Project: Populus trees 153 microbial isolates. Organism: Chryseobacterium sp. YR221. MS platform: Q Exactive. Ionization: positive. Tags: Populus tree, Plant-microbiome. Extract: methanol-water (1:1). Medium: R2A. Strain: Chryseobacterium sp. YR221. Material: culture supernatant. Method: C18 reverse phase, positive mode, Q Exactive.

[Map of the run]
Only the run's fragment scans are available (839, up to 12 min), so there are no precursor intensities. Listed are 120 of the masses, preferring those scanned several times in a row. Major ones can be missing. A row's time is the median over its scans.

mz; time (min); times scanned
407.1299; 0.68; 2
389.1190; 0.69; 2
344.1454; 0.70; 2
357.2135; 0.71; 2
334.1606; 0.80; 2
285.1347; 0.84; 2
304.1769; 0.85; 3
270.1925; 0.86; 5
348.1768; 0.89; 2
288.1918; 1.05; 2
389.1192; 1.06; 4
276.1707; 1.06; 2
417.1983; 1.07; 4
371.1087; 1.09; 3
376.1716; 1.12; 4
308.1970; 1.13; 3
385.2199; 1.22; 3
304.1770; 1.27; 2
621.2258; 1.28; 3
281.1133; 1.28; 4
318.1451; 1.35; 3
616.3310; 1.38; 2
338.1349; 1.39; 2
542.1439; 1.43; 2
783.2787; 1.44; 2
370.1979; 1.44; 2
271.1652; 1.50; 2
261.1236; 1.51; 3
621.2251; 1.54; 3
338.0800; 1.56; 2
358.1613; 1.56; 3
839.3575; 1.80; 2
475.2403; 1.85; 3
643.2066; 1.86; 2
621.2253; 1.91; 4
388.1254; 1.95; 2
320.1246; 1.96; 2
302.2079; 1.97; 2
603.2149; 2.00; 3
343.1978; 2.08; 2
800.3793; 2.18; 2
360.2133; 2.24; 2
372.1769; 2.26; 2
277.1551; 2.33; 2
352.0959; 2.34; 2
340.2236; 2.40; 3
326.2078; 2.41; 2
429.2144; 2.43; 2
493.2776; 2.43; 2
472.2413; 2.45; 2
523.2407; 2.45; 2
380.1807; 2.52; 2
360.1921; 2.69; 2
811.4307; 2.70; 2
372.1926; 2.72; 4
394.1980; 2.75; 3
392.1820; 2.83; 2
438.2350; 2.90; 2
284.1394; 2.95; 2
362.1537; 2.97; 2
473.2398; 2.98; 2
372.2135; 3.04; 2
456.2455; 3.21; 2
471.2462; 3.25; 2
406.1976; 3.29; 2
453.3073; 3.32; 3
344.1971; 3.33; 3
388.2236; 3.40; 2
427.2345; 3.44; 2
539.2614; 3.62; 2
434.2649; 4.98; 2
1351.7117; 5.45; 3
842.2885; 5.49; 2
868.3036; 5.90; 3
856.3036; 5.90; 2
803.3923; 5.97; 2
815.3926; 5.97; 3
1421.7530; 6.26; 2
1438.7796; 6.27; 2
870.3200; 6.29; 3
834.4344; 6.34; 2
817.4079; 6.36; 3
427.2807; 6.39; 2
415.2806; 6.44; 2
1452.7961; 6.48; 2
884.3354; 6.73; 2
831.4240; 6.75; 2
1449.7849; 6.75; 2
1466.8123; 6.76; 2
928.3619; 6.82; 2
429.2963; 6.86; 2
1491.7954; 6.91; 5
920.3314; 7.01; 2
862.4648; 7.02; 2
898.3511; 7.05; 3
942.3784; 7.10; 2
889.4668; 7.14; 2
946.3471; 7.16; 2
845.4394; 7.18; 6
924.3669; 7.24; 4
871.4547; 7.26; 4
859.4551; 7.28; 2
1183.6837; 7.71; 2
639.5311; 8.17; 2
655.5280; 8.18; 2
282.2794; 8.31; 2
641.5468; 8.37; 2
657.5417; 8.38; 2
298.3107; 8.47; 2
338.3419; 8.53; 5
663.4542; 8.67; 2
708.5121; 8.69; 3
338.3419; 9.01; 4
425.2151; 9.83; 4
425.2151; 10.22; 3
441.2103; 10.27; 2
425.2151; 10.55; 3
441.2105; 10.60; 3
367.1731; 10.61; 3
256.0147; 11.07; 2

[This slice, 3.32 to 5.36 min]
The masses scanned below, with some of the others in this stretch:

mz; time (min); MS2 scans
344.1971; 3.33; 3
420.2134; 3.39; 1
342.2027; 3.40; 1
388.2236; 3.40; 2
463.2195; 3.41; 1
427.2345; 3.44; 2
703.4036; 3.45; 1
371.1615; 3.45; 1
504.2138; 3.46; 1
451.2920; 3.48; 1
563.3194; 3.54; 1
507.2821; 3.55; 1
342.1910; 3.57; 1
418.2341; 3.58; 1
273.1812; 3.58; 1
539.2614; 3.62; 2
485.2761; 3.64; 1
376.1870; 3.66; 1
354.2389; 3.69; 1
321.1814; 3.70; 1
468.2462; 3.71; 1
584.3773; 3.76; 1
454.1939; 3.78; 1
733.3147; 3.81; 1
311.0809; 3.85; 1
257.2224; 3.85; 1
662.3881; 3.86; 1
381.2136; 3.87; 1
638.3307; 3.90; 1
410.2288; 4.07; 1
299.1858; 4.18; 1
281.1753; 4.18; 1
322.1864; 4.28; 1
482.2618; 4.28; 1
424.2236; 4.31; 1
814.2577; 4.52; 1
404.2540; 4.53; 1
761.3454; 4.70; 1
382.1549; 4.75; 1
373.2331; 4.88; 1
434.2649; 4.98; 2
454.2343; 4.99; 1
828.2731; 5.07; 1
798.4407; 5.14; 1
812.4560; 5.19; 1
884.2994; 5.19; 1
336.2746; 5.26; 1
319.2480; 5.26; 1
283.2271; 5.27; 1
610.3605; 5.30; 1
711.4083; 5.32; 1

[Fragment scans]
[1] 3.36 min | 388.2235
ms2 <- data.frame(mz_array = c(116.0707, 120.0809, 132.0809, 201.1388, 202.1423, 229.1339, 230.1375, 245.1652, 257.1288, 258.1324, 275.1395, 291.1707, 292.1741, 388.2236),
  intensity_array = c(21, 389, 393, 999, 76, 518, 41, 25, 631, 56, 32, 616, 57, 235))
Likely formula C21H29N3O4 ([M+H]+, ion C21H30N3O4+). Confidence 0.87.
Peaks:
  120.0809: C8H10N+
  132.0809: C9H10N+
  201.1388: C13H17N2+
  229.1339: C14H17N2O+
  257.1288: C15H17N2O2+
  291.1707: C16H23N2O3+
  388.2236: C21H30N3O4+ (precursor)

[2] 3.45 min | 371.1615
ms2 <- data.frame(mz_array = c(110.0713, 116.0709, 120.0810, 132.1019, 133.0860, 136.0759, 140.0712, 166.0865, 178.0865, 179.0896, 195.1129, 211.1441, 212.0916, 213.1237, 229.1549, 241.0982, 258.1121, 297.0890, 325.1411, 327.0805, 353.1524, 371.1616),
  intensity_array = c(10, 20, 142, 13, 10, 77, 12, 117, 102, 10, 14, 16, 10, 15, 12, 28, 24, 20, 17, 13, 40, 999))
Likely formula C20H22N2O5 ([M+H]+, ion C20H23N2O5+). Confidence 0.95.
Peaks:
  116.0709: C5H10NO2+
  120.0810: C8H10N+
  132.1019: C6H14NO2+
  136.0759: C8H10NO+
  140.0712: C7H10NO2+
  166.0865: C9H12NO2+
  178.0865: C10H12NO2+
  195.1129: C10H15N2O2+
  212.0916: C10H14NO4+
  213.1237: C10H17N2O3+
  241.0982: C14H13N2O2+
  258.1121: C15H16NO3+
  371.1616: C20H23N2O5+ (precursor)
Candidates for C20H22N2O5 [M+H]+, with the chance of each:
  CC(=O)NC(Cc1ccc(O)cc1)C(=O)NC(Cc1ccccc1)C(=O)O (in silico) 0.17
  CC(=O)NC(Cc1ccccc1)C(=O)NC(Cc1ccc(O)cc1)C(=O)O 0.04
  something else 0.79

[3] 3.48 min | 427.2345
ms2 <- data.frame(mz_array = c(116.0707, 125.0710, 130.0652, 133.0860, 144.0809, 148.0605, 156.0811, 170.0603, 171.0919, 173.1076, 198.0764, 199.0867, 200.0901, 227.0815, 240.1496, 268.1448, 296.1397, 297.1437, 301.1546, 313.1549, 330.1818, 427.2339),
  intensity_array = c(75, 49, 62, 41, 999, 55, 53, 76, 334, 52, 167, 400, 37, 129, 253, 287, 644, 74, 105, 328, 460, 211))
Likely formula C23H30N4O4 ([M+H]+, ion C23H31N4O4+). Confidence 0.97.
Peaks:
  116.0707: C5H10NO2+
  125.0710: C6H9N2O+
  130.0652: C9H8N+
  144.0809: C10H10N+
  148.0605: C5H10NO4+
  156.0811: C11H10N+
  170.0603: C11H8NO+
  171.0919: C11H11N2+
  173.1076: C11H13N2+
  198.0764: C9H12NO4+
  199.0867: C12H11N2O+
  227.0815: C13H11N2O2+
  240.1496: C15H18N3+
  268.1448: C16H18N3O+
  296.1397: C17H18N3O2+
  301.1546: C17H21N2O3+
  313.1549: C18H21N2O3+
  330.1818: C18H24N3O3+
  427.2339: C23H31N4O4+ (precursor)

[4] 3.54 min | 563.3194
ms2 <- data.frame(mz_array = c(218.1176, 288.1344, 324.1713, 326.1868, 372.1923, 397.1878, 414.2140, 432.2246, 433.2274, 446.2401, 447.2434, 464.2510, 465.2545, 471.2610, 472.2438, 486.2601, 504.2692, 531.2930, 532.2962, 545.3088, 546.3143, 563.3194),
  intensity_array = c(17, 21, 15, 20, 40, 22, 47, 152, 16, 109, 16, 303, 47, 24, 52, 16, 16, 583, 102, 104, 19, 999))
Precursor loses H2O to 545.3088, CH4O to 531.2930. Formula: undetermined. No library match.

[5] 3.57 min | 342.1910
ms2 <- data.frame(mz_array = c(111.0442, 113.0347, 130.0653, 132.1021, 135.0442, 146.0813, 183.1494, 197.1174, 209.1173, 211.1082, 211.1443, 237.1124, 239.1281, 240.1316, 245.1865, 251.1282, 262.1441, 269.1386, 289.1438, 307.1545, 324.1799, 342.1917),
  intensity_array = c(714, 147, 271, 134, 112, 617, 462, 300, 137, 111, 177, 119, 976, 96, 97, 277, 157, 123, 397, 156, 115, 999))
Tentative composition C17H28NO6+. Confidence 0.81.
Peaks:
  111.0442: C6H7O2+
  130.0653: C9H8N+
  132.1021: C6H14NO2+
  135.0442: C8H7O2+
  146.0813: C6H12NO3+
  197.1174: C11H17O3+
  209.1173: C12H17O3+
  237.1124: C13H17O4+
  239.1281: C13H19O4+
  251.1282: C14H19O4+
  262.1441: C15H20NO3+
  269.1386: C14H21O5+
  289.1438: C17H21O4+
  307.1545: C17H23O5+
  324.1799: C17H26NO5+
  342.1917: C17H28NO6+ (precursor)

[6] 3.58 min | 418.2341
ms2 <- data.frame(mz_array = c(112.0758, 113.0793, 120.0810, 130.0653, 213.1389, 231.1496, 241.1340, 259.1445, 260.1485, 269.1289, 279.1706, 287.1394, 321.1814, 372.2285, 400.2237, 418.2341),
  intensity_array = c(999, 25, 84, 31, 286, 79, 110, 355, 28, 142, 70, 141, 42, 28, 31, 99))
Likely formula C22H31N3O5 ([M+H]+, ion C22H32N3O5+). Confidence 0.88.
Peaks:
  112.0758: C6H10NO+
  120.0810: C8H10N+
  213.1389: C14H17N2+
  231.1496: C14H19N2O+
  241.1340: C15H17N2O+
  259.1445: C15H19N2O2+
  269.1289: C16H17N2O2+
  279.1706: C15H23N2O3+
  287.1394: C16H19N2O3+
  321.1814: C17H25N2O4+
  418.2341: C22H32N3O5+ (precursor)

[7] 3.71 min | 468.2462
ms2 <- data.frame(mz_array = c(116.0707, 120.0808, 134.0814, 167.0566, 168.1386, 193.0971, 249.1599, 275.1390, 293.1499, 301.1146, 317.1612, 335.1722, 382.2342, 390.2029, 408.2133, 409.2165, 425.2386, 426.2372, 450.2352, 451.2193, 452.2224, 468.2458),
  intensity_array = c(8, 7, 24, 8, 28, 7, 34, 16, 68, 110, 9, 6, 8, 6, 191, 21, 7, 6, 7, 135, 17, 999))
Tentative composition C24H35N3NaO5+. Another ion of the same compound would help confirm this.

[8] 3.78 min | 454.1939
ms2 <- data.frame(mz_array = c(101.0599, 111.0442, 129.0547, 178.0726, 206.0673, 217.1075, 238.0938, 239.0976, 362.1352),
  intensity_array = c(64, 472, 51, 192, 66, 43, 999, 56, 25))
By mass alone: 129.0547 C6H9O3+, 111.0442 C6H7O2+, 101.0599 C5H9O2+. Formula: undetermined. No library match.

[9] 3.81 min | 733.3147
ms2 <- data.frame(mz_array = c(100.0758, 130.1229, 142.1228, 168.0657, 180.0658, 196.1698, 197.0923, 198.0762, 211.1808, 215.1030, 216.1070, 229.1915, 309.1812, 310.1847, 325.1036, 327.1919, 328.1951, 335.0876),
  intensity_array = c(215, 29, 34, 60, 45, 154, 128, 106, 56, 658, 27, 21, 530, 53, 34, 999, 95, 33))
By mass alone: 168.0657 C8H10NO3+, 100.0758 C5H10NO+. Ranked ion formulas (unconfirmed): C31H49N4O16+ 0.23. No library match.

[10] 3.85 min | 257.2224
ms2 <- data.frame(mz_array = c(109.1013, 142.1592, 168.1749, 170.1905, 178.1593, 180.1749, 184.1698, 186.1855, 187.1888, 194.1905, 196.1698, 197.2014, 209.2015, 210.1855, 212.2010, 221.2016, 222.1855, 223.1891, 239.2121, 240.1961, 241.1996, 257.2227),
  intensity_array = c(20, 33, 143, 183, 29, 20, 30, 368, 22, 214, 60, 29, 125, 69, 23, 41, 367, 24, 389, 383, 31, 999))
Ion formula C14H29N2O2+; adduct and structure open. Confidence 0.97.
Peaks:
  109.1013: C8H13+
  142.1592: C9H20N+
  168.1749: C11H22N+
  170.1905: C11H24N+
  178.1593: C12H20N+
  180.1749: C12H22N+
  184.1698: C11H22NO+
  186.1855: C11H24NO+
  194.1905: C13H24N+
  196.1698: C12H22NO+
  197.2014: C12H25N2+
  209.2015: C13H25N2+
  210.1855: C13H24NO+
  212.2010: C13H26NO+
  221.2016: C14H25N2+
  222.1855: C14H24NO+
  239.2121: C14H27N2O+
  240.1961: C14H26NO2+
  257.2227: C14H29N2O2+ (precursor)

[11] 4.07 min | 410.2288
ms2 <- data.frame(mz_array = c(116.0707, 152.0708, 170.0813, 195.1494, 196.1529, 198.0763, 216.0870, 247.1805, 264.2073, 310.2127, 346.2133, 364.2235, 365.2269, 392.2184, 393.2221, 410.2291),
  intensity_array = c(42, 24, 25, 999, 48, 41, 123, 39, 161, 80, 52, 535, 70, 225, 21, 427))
Likely formula C20H31N3O6 ([M+H]+, ion C20H32N3O6+). Confidence 0.95.
Peaks:
  116.0707: C5H10NO2+
  195.1494: C11H19N2O+
  198.0763: C9H12NO4+
  216.0870: C9H14NO5+
  264.2073: C15H26N3O+
  310.2127: C16H28N3O3+
  346.2133: C19H28N3O3+
  364.2235: C19H30N3O4+
  392.2184: C20H30N3O5+
  410.2291: C20H32N3O6+ (precursor)

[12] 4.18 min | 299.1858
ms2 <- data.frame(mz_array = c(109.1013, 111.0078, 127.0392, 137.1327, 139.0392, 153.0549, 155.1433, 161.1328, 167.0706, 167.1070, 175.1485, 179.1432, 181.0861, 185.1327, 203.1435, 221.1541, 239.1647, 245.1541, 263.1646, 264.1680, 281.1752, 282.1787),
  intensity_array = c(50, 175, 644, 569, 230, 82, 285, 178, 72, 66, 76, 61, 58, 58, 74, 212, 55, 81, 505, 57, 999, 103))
Ion formula C16H27O5+; adduct and structure open. Confidence 1.00.
Peaks:
  109.1013: C8H13+
  111.0078: C5H3O3+
  127.0392: C6H7O3+
  137.1327: C10H17+
  139.0392: C7H7O3+
  153.0549: C8H9O3+
  155.1433: C10H19O+
  161.1328: C12H17+
  167.0706: C9H11O3+
  167.1070: C10H15O2+
  175.1485: C13H19+
  179.1432: C12H19O+
  181.0861: C10H13O3+
  185.1327: C14H17+
  203.1435: C14H19O+
  221.1541: C14H21O2+
  239.1647: C14H23O3+
  245.1541: C16H21O2+
  263.1646: C16H23O3+
  281.1752: C16H25O4+

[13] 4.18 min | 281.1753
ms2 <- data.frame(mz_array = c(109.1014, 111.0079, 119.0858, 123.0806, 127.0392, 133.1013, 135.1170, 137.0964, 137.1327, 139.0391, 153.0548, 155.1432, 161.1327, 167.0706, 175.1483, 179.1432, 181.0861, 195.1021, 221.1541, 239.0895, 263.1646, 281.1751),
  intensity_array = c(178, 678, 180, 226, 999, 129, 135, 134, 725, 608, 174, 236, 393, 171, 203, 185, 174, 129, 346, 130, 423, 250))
Ion formula C16H25O4+; adduct and structure open. Confidence 0.99.
Peaks:
  109.1014: C8H13+
  111.0079: C5H3O3+
  119.0858: C9H11+
  123.0806: C8H11O+
  127.0392: C6H7O3+
  133.1013: C10H13+
  135.1170: C10H15+
  137.0964: C9H13O+
  137.1327: C10H17+
  139.0391: C7H7O3+
  153.0548: C8H9O3+
  155.1432: C10H19O+
  161.1327: C12H17+
  167.0706: C9H11O3+
  175.1483: C13H19+
  179.1432: C12H19O+
  181.0861: C10H13O3+
  195.1021: C11H15O3+
  221.1541: C14H21O2+
  263.1646: C16H23O3+
  281.1751: C16H25O4+ (precursor)

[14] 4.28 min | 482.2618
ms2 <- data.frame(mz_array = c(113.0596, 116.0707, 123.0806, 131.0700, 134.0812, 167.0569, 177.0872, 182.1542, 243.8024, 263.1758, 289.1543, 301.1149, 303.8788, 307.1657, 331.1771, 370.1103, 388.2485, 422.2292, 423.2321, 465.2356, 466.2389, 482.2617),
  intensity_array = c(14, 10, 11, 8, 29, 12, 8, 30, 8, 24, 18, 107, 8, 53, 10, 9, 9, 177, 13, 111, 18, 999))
Precursor loses NH3 to 465.2356. By mass alone: 134.0812 C5H12NO3+, 123.0806 C8H11O+, 116.0707 C5H10NO2+, 113.0596 C6H9O2+. Formula: undetermined. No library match.

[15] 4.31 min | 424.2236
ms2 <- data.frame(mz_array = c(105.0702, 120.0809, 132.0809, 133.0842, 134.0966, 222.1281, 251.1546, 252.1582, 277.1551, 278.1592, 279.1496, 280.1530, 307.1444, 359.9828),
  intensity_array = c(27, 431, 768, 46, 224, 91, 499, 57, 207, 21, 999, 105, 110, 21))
Likely formula C24H29N3O4 ([M+H]+, ion C24H30N3O4+). Confidence 0.85. Likely class: Carboxylic acids and derivatives.
Peaks:
  120.0809: C8H10N+
  132.0809: C9H10N+
  134.0966: C9H12N+
  222.1281: C16H16N+
  251.1546: C17H19N2+
  277.1551: C15H21N2O3+
  279.1496: C18H19N2O+
  307.1444: C19H19N2O2+

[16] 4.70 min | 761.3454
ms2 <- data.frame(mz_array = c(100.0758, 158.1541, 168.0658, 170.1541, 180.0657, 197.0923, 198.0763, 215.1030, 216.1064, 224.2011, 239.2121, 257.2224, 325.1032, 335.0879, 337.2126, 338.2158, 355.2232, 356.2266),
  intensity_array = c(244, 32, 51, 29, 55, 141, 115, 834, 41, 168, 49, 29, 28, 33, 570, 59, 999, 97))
By mass alone: 168.0658 C8H10NO3+, 100.0758 C5H10NO+. Formula: undetermined. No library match.

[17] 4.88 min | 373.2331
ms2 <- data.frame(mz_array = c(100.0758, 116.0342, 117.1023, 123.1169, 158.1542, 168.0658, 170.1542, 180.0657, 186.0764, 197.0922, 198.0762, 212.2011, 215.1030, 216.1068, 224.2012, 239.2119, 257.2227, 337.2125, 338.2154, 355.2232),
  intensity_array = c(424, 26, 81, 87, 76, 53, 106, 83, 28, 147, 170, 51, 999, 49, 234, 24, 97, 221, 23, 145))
Likely formula C18H32N2O6 ([M+H]+, ion C18H33N2O6+). Confidence 0.96.
Peaks:
  100.0758: C5H10NO+
  117.1023: C5H13N2O+
  123.1169: C9H15+
  158.1542: C9H20NO+
  168.0658: C8H10NO3+
  170.1542: C10H20NO+
  180.0657: C9H10NO3+
  197.0922: C9H13N2O3+
  198.0762: C9H12NO4+
  212.2011: C13H26NO+
  215.1030: C9H15N2O4+
  224.2012: C14H26NO+
  257.2227: C14H29N2O2+
  337.2125: C18H29N2O4+
  355.2232: C18H31N2O5+

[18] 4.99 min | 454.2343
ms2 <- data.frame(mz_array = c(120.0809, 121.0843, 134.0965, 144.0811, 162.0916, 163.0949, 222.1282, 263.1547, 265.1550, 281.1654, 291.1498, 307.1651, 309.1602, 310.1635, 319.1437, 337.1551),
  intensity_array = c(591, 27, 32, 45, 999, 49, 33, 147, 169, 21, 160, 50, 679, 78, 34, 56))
Likely formula C25H31N3O5 ([M+H]+, ion C25H32N3O5+). Confidence 0.97.
Peaks:
  120.0809: C8H10N+
  144.0811: C10H10N+
  162.0916: C10H12NO+
  263.1547: C18H19N2+
  265.1550: C14H21N2O3+
  291.1498: C19H19N2O+
  307.1651: C16H23N2O4+
  309.1602: C19H21N2O2+
  337.1551: C20H21N2O3+
Candidates for C25H31N3O5 [M+H]+, with the chance of each:
  CC(C)C(NC(=O)C(Cc1ccccc1)NC(=O)C(Cc1ccccc1)NCC=O)C(=O)O (in silico) 0.13
  CC(=O)NC(Cc1ccccc1)C(=O)NC(Cc1ccccc1)C(=O)NC(C(=O)O)C(C)C (in silico) 0.04
  something else 0.83

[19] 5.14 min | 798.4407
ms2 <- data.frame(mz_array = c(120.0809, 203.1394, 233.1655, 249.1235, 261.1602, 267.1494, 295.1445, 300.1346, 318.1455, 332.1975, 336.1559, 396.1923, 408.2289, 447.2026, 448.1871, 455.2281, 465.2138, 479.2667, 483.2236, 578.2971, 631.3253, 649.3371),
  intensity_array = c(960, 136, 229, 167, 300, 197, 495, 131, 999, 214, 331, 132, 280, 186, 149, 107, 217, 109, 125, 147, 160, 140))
By mass alone: 120.0809 C8H10N+. Possible markers: 120.0809 (phenylalanine immonium). Formula: undetermined. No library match.

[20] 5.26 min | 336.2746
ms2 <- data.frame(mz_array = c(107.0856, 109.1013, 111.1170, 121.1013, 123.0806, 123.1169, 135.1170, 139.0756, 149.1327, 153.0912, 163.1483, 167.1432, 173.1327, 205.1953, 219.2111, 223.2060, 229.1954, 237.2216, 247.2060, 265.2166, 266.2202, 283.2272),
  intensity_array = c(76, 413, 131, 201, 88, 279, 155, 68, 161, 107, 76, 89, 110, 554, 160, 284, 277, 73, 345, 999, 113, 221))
Likely formula C17H34O5 ([M+NH4]+, ion C17H38NO5+). Confidence 0.99.
Peaks:
  107.0856: C8H11+
  109.1013: C8H13+
  111.1170: C8H15+
  121.1013: C9H13+
  123.0806: C8H11O+
  123.1169: C9H15+
  135.1170: C10H15+
  139.0756: C8H11O2+
  149.1327: C11H17+
  153.0912: C9H13O2+
  163.1483: C12H19+
  167.1432: C11H19O+
  173.1327: C13H17+
  205.1953: C15H25+
  219.2111: C16H27+
  223.2060: C15H27O+
  237.2216: C16H29O+
  247.2060: C17H27O+
  265.2166: C17H29O2+
  283.2272: C17H31O3+

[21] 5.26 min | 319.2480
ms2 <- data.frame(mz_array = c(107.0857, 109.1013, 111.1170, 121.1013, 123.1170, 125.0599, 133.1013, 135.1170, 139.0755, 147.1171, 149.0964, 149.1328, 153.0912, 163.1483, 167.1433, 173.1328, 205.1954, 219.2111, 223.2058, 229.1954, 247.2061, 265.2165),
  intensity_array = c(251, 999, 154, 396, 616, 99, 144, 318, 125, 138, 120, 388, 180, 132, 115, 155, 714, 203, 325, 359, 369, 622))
Appears at about the same time as scan 20, and together they fit one molecule, C17H34O5, as [M+NH4]+ there and [M+H]+ here. That would make the ion C17H35O5+.
Peaks:
  107.0857: C8H11+
  109.1013: C8H13+
  111.1170: C8H15+
  121.1013: C9H13+
  123.1170: C9H15+
  125.0599: C7H9O2+
  133.1013: C10H13+
  135.1170: C10H15+
  139.0755: C8H11O2+
  147.1171: C11H15+
  149.0964: C10H13O+
  149.1328: C11H17+
  153.0912: C9H13O2+
  163.1483: C12H19+
  167.1433: C11H19O+
  173.1328: C13H17+
  205.1954: C15H25+
  219.2111: C16H27+
  223.2058: C15H27O+
  229.1954: C17H25+
  247.2061: C17H27O+
  265.2165: C17H29O2+

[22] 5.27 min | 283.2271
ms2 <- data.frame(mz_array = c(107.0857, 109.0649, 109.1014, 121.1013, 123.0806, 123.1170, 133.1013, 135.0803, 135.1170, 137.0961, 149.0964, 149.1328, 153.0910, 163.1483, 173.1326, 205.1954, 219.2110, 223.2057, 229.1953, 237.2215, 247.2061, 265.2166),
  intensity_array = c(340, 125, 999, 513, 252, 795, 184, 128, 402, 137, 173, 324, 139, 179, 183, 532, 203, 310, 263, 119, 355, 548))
Elutes with scan 20, and the two masses fit one molecule, C17H34O5, as [M+NH4]+ there and [M+H-2H2O]+ here. That would make the ion C17H31O3+.
Peaks:
  107.0857: C8H11+
  109.0649: C7H9O+
  109.1014: C8H13+
  121.1013: C9H13+
  123.0806: C8H11O+
  123.1170: C9H15+
  133.1013: C10H13+
  135.0803: C9H11O+
  135.1170: C10H15+
  137.0961: C9H13O+
  149.0964: C10H13O+
  149.1328: C11H17+
  153.0910: C9H13O2+
  163.1483: C12H19+
  205.1954: C15H25+
  219.2110: C16H27+
  223.2057: C15H27O+
  229.1953: C17H25+
  237.2215: C16H29O+
  247.2061: C17H27O+
  265.2166: C17H29O2+

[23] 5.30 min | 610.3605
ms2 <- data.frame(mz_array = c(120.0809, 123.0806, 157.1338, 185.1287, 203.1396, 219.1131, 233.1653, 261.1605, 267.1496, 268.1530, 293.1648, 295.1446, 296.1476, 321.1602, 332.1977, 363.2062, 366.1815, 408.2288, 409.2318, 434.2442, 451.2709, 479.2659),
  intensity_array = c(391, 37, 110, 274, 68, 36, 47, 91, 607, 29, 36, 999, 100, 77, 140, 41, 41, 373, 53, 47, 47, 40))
Likely formula C33H47N5O6 ([M+H]+, ion C33H48N5O6+). Confidence 1.00.
Peaks:
  120.0809: C8H10N+
  157.1338: C8H17N2O+
  185.1287: C9H17N2O2+
  203.1396: C9H19N2O3+
  233.1653: C14H21N2O+
  261.1605: C15H21N2O2+
  267.1496: C17H19N2O+
  295.1446: C18H19N2O2+
  321.1602: C20H21N2O2+
  332.1977: C18H26N3O3+
  363.2062: C23H27N2O2+
  366.1815: C21H24N3O3+
  408.2288: C24H30N3O3+
  434.2442: C26H32N3O3+
  451.2709: C26H35N4O3+
  479.2659: C27H35N4O4+

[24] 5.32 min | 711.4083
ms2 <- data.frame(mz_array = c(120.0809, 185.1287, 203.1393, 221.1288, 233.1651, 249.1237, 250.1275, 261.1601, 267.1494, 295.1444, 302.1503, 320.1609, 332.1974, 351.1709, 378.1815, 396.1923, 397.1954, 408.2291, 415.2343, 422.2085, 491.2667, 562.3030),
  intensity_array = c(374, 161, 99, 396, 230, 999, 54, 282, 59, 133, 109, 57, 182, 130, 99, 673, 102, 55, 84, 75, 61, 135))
By mass alone: 120.0809 C8H10N+. Possible markers: 120.0809 (phenylalanine immonium). Formula: undetermined. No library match.

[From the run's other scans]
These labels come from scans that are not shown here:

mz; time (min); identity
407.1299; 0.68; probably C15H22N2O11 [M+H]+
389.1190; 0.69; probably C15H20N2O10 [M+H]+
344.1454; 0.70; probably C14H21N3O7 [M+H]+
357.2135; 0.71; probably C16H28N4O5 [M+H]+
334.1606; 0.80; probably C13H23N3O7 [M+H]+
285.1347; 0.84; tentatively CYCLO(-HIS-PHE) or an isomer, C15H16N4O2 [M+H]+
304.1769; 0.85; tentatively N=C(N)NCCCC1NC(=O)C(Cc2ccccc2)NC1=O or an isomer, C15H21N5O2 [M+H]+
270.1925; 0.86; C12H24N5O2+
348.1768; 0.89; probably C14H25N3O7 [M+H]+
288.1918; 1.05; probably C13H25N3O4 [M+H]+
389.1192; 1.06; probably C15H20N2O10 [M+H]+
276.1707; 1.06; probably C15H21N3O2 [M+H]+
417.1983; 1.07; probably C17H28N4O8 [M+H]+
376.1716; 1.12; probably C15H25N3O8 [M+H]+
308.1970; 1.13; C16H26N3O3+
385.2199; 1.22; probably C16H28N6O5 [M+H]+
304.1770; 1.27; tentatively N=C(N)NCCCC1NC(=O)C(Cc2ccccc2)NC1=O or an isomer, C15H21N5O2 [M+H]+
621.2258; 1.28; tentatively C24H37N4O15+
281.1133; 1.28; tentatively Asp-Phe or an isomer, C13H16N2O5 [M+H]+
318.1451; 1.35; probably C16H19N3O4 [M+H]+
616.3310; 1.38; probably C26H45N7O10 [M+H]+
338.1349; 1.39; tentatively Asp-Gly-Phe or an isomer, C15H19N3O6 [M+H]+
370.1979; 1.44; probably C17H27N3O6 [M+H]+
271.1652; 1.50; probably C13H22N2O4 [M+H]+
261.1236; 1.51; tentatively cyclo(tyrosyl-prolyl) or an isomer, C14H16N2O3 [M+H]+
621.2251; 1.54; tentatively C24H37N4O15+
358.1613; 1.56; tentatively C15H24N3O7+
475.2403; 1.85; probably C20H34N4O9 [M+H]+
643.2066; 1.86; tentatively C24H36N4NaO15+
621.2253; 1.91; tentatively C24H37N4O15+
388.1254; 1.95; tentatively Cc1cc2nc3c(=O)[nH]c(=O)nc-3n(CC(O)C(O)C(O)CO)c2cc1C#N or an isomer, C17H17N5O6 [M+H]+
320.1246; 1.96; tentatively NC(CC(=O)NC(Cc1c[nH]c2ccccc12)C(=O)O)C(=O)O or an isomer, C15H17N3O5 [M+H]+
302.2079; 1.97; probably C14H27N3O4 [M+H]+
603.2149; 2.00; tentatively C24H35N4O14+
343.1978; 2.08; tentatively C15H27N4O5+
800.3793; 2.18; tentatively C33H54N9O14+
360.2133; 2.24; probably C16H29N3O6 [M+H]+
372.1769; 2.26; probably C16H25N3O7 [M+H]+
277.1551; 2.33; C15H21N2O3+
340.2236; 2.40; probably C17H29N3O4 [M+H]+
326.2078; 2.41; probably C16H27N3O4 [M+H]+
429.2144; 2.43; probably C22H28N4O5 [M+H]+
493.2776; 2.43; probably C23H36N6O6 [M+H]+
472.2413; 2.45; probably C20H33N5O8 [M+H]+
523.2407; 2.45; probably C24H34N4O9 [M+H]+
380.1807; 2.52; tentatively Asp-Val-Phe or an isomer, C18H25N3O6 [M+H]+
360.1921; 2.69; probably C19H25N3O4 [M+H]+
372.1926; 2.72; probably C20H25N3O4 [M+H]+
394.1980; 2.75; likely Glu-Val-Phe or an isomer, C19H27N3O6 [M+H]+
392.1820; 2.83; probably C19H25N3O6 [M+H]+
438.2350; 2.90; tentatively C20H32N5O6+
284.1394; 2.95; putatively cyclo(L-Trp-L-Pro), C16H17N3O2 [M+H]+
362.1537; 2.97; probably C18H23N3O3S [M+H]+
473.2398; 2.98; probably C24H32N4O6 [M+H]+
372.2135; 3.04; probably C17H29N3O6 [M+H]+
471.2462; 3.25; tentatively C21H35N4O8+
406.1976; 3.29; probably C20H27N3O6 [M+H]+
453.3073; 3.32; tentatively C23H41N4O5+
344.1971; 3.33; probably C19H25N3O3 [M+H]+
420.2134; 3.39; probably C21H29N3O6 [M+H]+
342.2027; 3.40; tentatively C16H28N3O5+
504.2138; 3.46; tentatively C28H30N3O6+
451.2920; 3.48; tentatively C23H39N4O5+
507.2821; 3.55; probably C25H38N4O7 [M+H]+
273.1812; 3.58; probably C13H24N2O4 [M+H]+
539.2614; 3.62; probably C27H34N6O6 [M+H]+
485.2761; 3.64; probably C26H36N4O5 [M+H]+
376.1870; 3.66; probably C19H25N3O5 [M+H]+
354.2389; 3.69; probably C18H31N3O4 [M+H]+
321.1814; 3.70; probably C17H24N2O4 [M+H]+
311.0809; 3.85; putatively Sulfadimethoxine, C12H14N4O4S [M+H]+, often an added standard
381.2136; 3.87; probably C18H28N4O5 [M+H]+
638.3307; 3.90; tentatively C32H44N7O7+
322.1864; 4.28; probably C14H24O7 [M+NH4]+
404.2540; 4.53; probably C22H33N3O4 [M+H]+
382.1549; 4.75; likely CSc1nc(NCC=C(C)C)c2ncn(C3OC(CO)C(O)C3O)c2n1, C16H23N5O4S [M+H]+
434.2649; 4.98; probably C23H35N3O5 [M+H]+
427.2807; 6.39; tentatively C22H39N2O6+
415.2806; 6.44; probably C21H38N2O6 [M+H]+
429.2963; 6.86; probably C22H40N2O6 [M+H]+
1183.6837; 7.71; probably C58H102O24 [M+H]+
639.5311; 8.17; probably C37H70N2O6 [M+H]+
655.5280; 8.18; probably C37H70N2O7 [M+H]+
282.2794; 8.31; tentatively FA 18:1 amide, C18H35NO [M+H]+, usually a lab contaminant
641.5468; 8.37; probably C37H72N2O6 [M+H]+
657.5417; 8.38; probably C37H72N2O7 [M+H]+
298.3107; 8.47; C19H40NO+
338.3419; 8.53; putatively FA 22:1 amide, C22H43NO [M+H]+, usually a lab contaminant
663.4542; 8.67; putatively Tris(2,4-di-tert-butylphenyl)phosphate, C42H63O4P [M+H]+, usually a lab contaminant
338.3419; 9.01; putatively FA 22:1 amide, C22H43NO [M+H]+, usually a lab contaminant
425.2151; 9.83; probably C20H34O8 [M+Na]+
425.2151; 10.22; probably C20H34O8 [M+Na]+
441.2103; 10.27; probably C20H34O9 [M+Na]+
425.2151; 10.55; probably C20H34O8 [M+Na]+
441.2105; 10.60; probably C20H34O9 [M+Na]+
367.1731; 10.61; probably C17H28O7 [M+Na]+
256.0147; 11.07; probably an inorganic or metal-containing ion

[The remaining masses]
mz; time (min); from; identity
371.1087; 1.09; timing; probably [M+H-H2O]+ of the molecule that gives 389.1192 (C15H20N2O10)
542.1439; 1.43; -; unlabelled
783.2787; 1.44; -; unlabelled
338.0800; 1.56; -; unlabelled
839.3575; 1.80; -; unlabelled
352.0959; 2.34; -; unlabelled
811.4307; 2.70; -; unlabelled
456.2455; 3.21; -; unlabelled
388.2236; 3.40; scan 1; probably C21H29N3O4 [M+H]+
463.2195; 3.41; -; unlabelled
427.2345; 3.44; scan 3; probably C23H30N4O4 [M+H]+
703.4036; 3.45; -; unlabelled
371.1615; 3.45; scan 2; probably C20H22N2O5 [M+H]+
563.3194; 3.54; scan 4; unlabelled
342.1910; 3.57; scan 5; tentatively C17H28NO6+
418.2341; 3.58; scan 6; probably C22H31N3O5 [M+H]+
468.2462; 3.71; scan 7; tentatively C24H35N3NaO5+
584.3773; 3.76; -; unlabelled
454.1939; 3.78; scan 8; unlabelled
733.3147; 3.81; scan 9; unlabelled
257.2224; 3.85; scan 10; C14H29N2O2+
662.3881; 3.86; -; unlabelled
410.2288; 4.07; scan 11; probably C20H31N3O6 [M+H]+
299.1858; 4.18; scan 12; C16H27O5+
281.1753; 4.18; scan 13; C16H25O4+
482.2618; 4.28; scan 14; unlabelled
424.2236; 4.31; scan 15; probably C24H29N3O4 [M+H]+
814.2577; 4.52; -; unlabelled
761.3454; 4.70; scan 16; unlabelled
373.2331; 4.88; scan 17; probably C18H32N2O6 [M+H]+
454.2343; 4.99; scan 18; probably C25H31N3O5 [M+H]+
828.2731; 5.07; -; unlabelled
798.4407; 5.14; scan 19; unlabelled
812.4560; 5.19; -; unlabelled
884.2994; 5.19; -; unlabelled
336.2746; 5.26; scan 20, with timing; probably [M+NH4]+ of the molecule that gives 319.2480 (C17H34O5)
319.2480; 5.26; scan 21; probably C17H34O5 [M+H]+
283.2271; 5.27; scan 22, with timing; probably [M+H-2H2O]+ of the molecule that gives 319.2480 (C17H34O5)
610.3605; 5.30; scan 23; probably C33H47N5O6 [M+H]+
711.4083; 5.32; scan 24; unlabelled
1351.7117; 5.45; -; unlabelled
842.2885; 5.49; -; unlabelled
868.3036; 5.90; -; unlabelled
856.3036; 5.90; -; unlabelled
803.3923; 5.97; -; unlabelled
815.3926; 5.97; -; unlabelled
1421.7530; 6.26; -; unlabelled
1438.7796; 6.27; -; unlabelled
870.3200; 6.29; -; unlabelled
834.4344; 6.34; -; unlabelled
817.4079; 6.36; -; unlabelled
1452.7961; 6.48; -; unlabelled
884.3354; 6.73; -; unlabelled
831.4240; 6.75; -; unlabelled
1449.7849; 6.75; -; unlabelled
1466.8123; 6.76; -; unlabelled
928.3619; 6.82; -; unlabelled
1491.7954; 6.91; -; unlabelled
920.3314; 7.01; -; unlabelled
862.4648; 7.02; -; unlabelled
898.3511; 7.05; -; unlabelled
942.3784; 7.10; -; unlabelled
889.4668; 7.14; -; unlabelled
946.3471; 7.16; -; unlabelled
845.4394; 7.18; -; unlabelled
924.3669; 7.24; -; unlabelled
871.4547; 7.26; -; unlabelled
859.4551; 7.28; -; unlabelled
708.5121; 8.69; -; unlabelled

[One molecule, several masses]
- At 1.06 min, 2 masses probably come from one molecule, C15H20N2O10: 389.1192 [M+H]+ and 371.1087 [M+H-H2O]+.
- At 5.26 min, 3 masses probably come from one molecule, C17H34O5: 319.2480 [M+H]+, 336.2746 [M+NH4]+ and 283.2271 [M+H-2H2O]+.